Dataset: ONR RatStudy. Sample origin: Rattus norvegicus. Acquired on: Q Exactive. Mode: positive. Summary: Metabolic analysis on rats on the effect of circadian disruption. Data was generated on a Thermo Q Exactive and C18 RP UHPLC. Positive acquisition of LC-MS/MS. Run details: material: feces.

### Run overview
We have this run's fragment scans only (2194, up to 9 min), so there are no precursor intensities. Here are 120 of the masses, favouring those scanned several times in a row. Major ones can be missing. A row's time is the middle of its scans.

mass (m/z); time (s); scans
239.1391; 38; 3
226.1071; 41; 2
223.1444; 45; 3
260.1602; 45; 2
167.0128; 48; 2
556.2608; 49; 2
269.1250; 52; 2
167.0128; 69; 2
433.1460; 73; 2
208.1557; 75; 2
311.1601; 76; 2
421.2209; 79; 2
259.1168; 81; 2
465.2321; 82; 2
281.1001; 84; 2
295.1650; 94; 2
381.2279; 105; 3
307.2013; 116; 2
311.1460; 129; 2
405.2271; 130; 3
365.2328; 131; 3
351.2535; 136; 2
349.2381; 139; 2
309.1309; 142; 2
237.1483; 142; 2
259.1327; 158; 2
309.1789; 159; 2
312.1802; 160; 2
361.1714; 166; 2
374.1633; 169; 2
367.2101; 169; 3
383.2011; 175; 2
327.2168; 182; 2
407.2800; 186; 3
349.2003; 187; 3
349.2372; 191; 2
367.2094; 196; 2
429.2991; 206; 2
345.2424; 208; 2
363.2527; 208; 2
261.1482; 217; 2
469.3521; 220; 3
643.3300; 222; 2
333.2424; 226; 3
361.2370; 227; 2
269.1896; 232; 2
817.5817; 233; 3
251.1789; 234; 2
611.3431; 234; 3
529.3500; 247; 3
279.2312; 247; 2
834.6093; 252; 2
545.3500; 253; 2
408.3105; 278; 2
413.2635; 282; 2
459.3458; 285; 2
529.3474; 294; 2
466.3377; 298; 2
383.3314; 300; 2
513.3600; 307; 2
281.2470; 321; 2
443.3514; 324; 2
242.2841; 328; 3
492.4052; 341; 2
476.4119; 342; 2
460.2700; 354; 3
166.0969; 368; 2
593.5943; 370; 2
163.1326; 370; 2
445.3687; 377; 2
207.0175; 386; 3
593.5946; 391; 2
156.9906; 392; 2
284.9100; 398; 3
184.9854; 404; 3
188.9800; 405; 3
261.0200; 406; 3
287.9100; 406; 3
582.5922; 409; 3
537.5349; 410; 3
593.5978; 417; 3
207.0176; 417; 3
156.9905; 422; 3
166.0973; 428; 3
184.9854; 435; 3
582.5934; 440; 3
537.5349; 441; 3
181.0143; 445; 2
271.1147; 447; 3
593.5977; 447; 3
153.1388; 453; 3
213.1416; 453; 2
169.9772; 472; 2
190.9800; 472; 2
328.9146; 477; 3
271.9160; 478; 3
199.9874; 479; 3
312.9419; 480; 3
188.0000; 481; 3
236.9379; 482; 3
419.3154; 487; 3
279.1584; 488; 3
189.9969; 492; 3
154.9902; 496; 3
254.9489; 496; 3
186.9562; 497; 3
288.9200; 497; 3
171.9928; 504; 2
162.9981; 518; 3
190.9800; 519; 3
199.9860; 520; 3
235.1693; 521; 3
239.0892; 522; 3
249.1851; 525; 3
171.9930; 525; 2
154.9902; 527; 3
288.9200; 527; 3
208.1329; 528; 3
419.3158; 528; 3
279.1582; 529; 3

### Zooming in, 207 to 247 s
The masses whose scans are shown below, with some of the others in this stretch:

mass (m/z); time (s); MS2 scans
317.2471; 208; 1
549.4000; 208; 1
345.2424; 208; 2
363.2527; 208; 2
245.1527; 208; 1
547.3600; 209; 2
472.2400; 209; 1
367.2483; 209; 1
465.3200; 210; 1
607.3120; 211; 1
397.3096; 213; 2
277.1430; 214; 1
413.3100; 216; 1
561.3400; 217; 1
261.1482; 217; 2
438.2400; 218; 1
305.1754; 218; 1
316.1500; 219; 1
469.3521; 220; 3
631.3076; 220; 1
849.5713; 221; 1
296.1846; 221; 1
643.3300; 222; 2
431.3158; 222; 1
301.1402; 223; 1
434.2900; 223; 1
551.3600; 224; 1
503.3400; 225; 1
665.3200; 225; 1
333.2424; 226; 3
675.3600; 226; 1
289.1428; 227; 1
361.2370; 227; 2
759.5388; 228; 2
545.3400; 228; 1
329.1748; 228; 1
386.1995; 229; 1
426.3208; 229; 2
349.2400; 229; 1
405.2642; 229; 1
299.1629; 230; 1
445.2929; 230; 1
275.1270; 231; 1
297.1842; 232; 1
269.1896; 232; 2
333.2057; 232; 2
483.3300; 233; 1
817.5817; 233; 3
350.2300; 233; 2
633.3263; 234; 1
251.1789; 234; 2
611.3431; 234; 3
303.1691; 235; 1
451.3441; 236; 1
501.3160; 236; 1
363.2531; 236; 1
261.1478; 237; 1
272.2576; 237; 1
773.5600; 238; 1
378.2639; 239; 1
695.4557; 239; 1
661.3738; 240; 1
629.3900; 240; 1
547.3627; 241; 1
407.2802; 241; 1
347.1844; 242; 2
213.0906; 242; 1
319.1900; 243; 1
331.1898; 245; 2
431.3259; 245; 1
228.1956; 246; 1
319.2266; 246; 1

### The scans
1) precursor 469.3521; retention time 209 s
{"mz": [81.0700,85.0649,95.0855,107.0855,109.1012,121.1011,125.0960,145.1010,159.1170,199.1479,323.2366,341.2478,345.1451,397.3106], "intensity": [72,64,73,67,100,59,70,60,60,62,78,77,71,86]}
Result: C27H49O6+; most likely C27H48O6 as [M+H]+. No structure assigned. (p = 0.78) Likely class: Steroids and steroid derivatives. A better scan would help confirm this.

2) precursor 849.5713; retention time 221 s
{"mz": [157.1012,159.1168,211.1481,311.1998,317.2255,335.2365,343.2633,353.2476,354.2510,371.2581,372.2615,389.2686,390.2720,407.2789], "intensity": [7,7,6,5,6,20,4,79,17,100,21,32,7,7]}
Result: The ion is C48H81O12+. (p = 1.00) Likely class: Steroids and steroid derivatives.

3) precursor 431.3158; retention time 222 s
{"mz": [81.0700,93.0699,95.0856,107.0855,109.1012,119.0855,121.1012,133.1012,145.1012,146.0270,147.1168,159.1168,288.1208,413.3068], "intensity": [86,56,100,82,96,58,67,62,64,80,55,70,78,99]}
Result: The ion is C27H43O4+. (p = 0.98)

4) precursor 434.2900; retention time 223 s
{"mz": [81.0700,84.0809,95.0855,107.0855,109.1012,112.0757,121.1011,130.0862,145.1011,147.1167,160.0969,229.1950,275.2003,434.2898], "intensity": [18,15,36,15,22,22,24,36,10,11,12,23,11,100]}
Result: The ion is C25H40NO5+. (p = 0.99)

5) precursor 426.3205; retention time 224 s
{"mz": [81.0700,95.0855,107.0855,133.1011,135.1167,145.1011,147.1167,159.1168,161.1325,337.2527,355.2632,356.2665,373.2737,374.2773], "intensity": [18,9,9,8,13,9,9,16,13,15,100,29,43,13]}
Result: C24H40O5, [M+NH4]+: cholic acid or an isomer (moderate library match). CC(CCC(=O)O)C1CCC2C3C(O)CC4CC(O)CCC4(C)C3CC(O)C12C

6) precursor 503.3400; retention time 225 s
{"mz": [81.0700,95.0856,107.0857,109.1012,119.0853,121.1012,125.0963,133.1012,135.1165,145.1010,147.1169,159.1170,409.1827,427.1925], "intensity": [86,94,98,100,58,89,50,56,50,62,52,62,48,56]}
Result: The ion is C30H47O6+. (p = 0.99)

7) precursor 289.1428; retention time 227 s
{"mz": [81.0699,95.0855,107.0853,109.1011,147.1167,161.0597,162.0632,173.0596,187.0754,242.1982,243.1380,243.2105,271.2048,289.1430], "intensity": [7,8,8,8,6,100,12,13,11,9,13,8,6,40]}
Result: Assigned ions: 243.1380 C16H19O2+, 187.0754 C12H11O2+, 173.0596 C11H9O2+, 161.0597 C10H9O2+, 107.0853 C8H11+, 95.0855 C7H11+. C17H21O4+; most likely C17H20O4 as [M+H]+. No structure assigned. (p = 0.96).
Structure candidates for C17H20O4 [M+H]+, most likely first: CC1(C(=O)O)CCCC2(C)c3ccc(O)cc3C(=O)CC12: 0.44 | none of these: 0.56

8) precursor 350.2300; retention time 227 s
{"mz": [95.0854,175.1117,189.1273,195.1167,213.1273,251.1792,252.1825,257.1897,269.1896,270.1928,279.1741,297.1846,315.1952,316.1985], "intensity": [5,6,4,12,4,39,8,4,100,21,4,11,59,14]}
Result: C20H32NO4+; most likely C20H28O4 as [M+NH4]+. No structure assigned. (p = 0.98)

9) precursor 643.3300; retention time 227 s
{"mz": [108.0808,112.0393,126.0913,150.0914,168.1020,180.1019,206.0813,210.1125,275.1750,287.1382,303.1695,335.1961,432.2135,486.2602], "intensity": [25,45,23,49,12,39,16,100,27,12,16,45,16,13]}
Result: By mass alone: 112.0393 C5H6NO2+, 108.0808 C7H10N+.

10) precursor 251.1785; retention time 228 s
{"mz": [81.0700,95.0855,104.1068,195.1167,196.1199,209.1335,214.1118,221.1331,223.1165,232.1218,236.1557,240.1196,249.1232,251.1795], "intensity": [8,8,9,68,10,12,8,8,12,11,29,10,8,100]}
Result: Mass differences fit C4H8 to 195.1167. The ion is C19H23+. A better scan would help confirm this. (p = 0.96)

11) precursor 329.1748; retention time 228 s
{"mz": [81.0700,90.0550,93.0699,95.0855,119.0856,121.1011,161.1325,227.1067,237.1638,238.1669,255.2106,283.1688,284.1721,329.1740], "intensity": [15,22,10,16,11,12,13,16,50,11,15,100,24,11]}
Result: The ion is C20H25O4+. (p = 1.00)

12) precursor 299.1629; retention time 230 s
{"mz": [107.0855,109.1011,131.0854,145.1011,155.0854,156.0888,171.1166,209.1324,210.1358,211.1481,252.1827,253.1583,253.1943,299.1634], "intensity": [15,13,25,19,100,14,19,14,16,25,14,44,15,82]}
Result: The ion is C19H23O3+. (p = 1.00)

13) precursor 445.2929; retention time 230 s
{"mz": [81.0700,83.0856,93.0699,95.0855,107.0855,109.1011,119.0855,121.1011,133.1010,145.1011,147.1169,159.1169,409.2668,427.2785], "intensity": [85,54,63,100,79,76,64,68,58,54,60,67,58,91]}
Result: Best ion formula, uncertain: C27H41O5+. Another ion of the same compound would help confirm this. (p = 0.88)

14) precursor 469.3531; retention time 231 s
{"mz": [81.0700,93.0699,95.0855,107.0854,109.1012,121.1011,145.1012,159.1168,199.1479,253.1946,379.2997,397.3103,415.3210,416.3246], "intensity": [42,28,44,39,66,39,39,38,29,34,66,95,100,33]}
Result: Mass differences fit 3 H2O to 415.3210. Fragments: 415.3210 C27H43O3+, 397.3103 C27H41O2+. C27H49O6+; most likely C27H48O6 as [M+H]+. No structure assigned. (p = 0.89) Likely class: Steroids and steroid derivatives.

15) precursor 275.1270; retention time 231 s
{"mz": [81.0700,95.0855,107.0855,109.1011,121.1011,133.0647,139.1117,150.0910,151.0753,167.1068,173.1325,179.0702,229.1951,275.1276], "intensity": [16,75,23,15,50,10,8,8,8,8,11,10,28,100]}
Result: Fragment formulas: 107.0855 C8H11+, 95.0855 C7H11+. Best ion formula, uncertain: C16H19O4+. (p = 0.50)

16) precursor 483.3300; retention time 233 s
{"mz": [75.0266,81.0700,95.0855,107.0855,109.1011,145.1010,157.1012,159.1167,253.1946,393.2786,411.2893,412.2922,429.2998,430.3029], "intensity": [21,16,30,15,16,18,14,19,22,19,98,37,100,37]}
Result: Assigned product ions: 429.2998 C27H41O4+, 411.2893 C27H39O3+, 95.0855 C7H11+. C27H47O7+; most likely C27H46O7 as [M+H]+. No structure assigned. (p = 0.95)

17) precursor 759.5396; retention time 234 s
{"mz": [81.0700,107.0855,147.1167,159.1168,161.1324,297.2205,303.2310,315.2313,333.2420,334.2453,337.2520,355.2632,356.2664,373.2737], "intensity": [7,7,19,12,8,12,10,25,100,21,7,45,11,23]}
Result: By mass alone: 161.1324 C12H17+, 159.1168 C12H15+, 147.1167 C11H15+, 107.0855 C8H11+, 81.0700 C6H9+.

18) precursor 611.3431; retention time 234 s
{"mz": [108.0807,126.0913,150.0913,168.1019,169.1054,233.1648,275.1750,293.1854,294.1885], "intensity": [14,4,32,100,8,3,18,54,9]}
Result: Best ion formula, uncertain: C33H47N4O7+. (p = 0.85)

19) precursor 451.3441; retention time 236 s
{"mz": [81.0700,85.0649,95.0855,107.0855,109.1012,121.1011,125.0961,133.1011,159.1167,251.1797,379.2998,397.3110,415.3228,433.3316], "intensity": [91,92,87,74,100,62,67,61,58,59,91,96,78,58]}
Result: Mass differences fit H2O to 433.3316, 2 H2O to 415.3228, 3 H2O to 397.3110. Assigned ions: 397.3110 C27H41O2+, 379.2998 C27H39O+, 109.1012 C8H13+, 85.0649 C5H9O+. C27H47O5+; most likely C27H46O5 as [M+H]+. No structure assigned. (p = 0.71) Likely class: Steroids and steroid derivatives.

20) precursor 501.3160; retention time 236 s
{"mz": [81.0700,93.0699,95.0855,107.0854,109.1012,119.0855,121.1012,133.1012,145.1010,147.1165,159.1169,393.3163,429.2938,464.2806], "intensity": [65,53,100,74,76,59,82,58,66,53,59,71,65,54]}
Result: The ion is C30H45O6+. (p = 0.99)

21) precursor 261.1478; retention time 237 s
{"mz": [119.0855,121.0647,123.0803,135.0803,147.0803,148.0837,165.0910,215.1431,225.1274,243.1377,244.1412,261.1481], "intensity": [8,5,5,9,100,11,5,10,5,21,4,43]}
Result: Level 3: related to the [M+H]+ ion of 5-Methylmellein, Cc1ccc(O)c2c1CC(C)OC2=O, with +C5H8 (+68.0626 Da). Likely C16H20O3, observed as [M+H]+. The link is tentative.

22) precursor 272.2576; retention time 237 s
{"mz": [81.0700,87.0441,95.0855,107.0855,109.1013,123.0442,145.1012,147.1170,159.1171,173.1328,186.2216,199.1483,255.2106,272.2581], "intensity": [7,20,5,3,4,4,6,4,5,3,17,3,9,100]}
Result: The ion is C16H34NO2+. (p = 0.98).
Structure candidates for C16H34NO2 [M]+, most likely first: 3-carboxypropyl-decyl-dimethylazanium, CCCCCCCCCC[N+](C)(C)CCCC(=O)O: 0.12 | 2-acetyloxyethyl-decyl-dimethylazanium, CCCCCCCCCC[N+](C)(C)CCOC(C)=O: 0.06 | none of these: 0.82

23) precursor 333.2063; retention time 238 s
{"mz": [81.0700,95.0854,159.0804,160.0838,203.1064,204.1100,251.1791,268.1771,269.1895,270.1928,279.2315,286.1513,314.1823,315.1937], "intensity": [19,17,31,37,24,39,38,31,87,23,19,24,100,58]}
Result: Mass differences fit CH2O2 + H2O to 269.1895. C20H29O4+; most likely C20H28O4 as [M+H]+. No structure assigned. (p = 0.96).
Structure candidates for C20H28O4 [M+H]+, most likely first: C=C1C(=O)C23CCC4C(C)(C(=O)O)CCCC4(C)C2CCC1(O)C3: 0.10 | C=C1C(=O)C23CCC4C(C)(C(=O)O)CCCC4(C)C2C(O)CC1C3: 0.04 | 9-Hydroxy-15-oxokaur-16-en-19-oic acid, C=C1C(=O)C23CCC4C(C)(C(=O)O)CCCC4(C)C2(O)CCC1C3: 0.03 | none of these: 0.83

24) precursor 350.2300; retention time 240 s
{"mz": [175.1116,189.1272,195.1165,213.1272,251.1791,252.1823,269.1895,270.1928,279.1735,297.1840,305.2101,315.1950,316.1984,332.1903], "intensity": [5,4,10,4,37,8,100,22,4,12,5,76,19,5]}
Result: Tentatively CC(C)(O)c1ccc2c(c1)C(O)CC1C(C)(C(=O)O)CCCC21C or a related isomer (C20H28O4, [M+NH4]+). (p = 0.65).
Structure candidates for C20H28O4 [M+NH4]+, most likely first: CC(C)(O)c1ccc2c(c1)C(O)CC1C(C)(C(=O)O)CCCC21C: 0.28 | CC(CO)c1ccc2c(c1)C(O)CC1C(C)(C(=O)O)CCCC21C: 0.12 | 1beta,7beta-Dihydroxydehydroabietic acid, CC(C)c1ccc2c(c1)C(O)CC1C(C)(C(=O)O)CCC(O)C21C: 0.05 | CC(C)(O)c1ccc2c(c1)CCC1C(C)(C(=O)O)CCC(O)C21C: 0.03 | CC(O)(CO)c1ccc2c(c1)CCC1C(C)(C(=O)O)CCCC21C: 0.03 | none of these: 0.49

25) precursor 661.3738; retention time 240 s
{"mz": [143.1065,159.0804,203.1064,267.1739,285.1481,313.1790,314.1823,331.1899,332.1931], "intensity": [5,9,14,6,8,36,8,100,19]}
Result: The ion is C40H53O8+. (p = 0.97)

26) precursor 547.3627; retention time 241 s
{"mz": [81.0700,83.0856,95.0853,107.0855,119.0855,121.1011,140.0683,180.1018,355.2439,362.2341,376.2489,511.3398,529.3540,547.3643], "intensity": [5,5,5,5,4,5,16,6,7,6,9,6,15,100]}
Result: Mass differences fit H2O to 529.3540, 2 H2O to 511.3398. C30H52NaO7+; most likely C30H52O7 as [M+Na]+. No structure assigned. A better scan would help confirm this. (p = 0.78)

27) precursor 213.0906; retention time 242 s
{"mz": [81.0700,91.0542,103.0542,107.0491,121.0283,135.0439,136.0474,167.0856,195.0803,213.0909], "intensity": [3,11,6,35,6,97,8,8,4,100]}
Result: The ion is C14H13O2+. (p = 1.00)

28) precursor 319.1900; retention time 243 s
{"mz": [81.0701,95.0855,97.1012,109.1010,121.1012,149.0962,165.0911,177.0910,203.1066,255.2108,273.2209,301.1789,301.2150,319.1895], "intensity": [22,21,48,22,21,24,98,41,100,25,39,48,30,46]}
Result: The ion is C19H27O4+. (p = 1.00)

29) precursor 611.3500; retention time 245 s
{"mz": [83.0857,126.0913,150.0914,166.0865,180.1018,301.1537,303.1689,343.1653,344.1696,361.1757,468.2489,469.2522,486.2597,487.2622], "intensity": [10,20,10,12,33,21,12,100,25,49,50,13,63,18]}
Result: By mass alone: 83.0857 C6H11+.

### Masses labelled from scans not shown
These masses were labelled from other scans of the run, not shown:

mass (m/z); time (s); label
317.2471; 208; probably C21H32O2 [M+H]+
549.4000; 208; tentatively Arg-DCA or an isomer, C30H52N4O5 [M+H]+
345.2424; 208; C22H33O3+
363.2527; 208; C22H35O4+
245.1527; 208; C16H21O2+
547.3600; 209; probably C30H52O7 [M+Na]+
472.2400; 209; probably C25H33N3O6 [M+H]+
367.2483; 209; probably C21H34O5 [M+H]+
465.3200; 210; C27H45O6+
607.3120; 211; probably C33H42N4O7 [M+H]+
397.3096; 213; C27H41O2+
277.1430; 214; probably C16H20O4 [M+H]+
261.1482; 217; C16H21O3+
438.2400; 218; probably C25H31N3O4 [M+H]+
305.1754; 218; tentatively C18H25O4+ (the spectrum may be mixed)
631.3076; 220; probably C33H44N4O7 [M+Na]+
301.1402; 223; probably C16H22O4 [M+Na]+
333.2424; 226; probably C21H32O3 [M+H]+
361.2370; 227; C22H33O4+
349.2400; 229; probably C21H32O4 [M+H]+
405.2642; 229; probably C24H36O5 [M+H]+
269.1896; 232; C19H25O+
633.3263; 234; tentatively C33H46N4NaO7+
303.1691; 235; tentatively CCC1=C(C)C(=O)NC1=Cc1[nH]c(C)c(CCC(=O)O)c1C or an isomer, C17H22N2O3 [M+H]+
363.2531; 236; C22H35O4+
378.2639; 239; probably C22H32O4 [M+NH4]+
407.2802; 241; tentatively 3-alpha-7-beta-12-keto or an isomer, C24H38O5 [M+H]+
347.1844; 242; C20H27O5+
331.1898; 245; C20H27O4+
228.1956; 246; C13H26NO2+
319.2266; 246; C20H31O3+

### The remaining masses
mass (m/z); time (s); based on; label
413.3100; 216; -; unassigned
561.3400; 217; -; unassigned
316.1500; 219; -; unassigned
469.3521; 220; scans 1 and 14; probably C27H48O6 [M+H]+
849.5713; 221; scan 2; C48H81O12+
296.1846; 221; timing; probably [M+NH4]+ of the molecule that gives 301.1402 (C16H22O4)
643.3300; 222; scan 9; unassigned
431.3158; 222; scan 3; C27H43O4+
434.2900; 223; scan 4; C25H40NO5+
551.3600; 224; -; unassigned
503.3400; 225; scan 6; C30H47O6+
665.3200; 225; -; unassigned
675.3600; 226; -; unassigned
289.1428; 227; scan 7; probably C17H20O4 [M+H]+
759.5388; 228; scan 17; unassigned
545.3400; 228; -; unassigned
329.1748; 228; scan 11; C20H25O4+
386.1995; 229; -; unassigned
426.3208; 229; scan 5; tentatively cholic acid or an isomer, C24H40O5 [M+NH4]+
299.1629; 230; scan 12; C19H23O3+
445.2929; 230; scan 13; tentatively C27H41O5+
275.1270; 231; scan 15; tentatively C16H19O4+
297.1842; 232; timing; probably [M+H-2H2O]+ of the molecule that gives 350.2300 (C20H28O4)
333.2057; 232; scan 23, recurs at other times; probably C20H28O4 [M+H]+ (perhaps background, or a peak's tail)
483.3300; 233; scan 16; probably C27H46O7 [M+H]+
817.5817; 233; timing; probably [2M+H]+ of the molecule that gives 426.3208 (tentatively cholic acid or an isomer)
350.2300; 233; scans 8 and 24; tentatively CC(C)(O)c1ccc2c(c1)C(O)CC1C(C)(C(=O)O)CCCC21C or an isomer, C20H28O4 [M+NH4]+
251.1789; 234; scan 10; probably C19H23+
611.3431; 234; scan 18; tentatively C33H47N4O7+
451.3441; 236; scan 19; probably C27H46O5 [M+H]+
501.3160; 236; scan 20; C30H45O6+
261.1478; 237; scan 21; probably C16H20O3 [M+H]+
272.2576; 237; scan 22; C16H34NO2+
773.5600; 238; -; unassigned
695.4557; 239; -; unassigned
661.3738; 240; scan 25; C40H53O8+
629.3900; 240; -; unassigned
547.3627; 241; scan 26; probably C30H52O7 [M+Na]+
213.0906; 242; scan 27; C14H13O2+
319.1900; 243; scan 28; C19H27O4+
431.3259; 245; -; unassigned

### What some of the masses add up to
- At 223 s, 2 masses probably come from one molecule, C16H22O4: 301.1402 [M+Na]+ and 296.1846 [M+NH4]+.
- At 229 s, 2 masses probably come from one molecule, tentatively cholic acid or an isomer (C24H40O5): 426.3208 [M+NH4]+ and 817.5817 [2M+H]+.
- At 233 s, 2 masses probably come from one molecule, tentatively CC(C)(O)c1ccc2c(c1)C(O)CC1C(C)(C(=O)O)CCCC21C or an isomer (C20H28O4): 350.2300 [M+NH4]+ and 297.1842 [M+H-2H2O]+.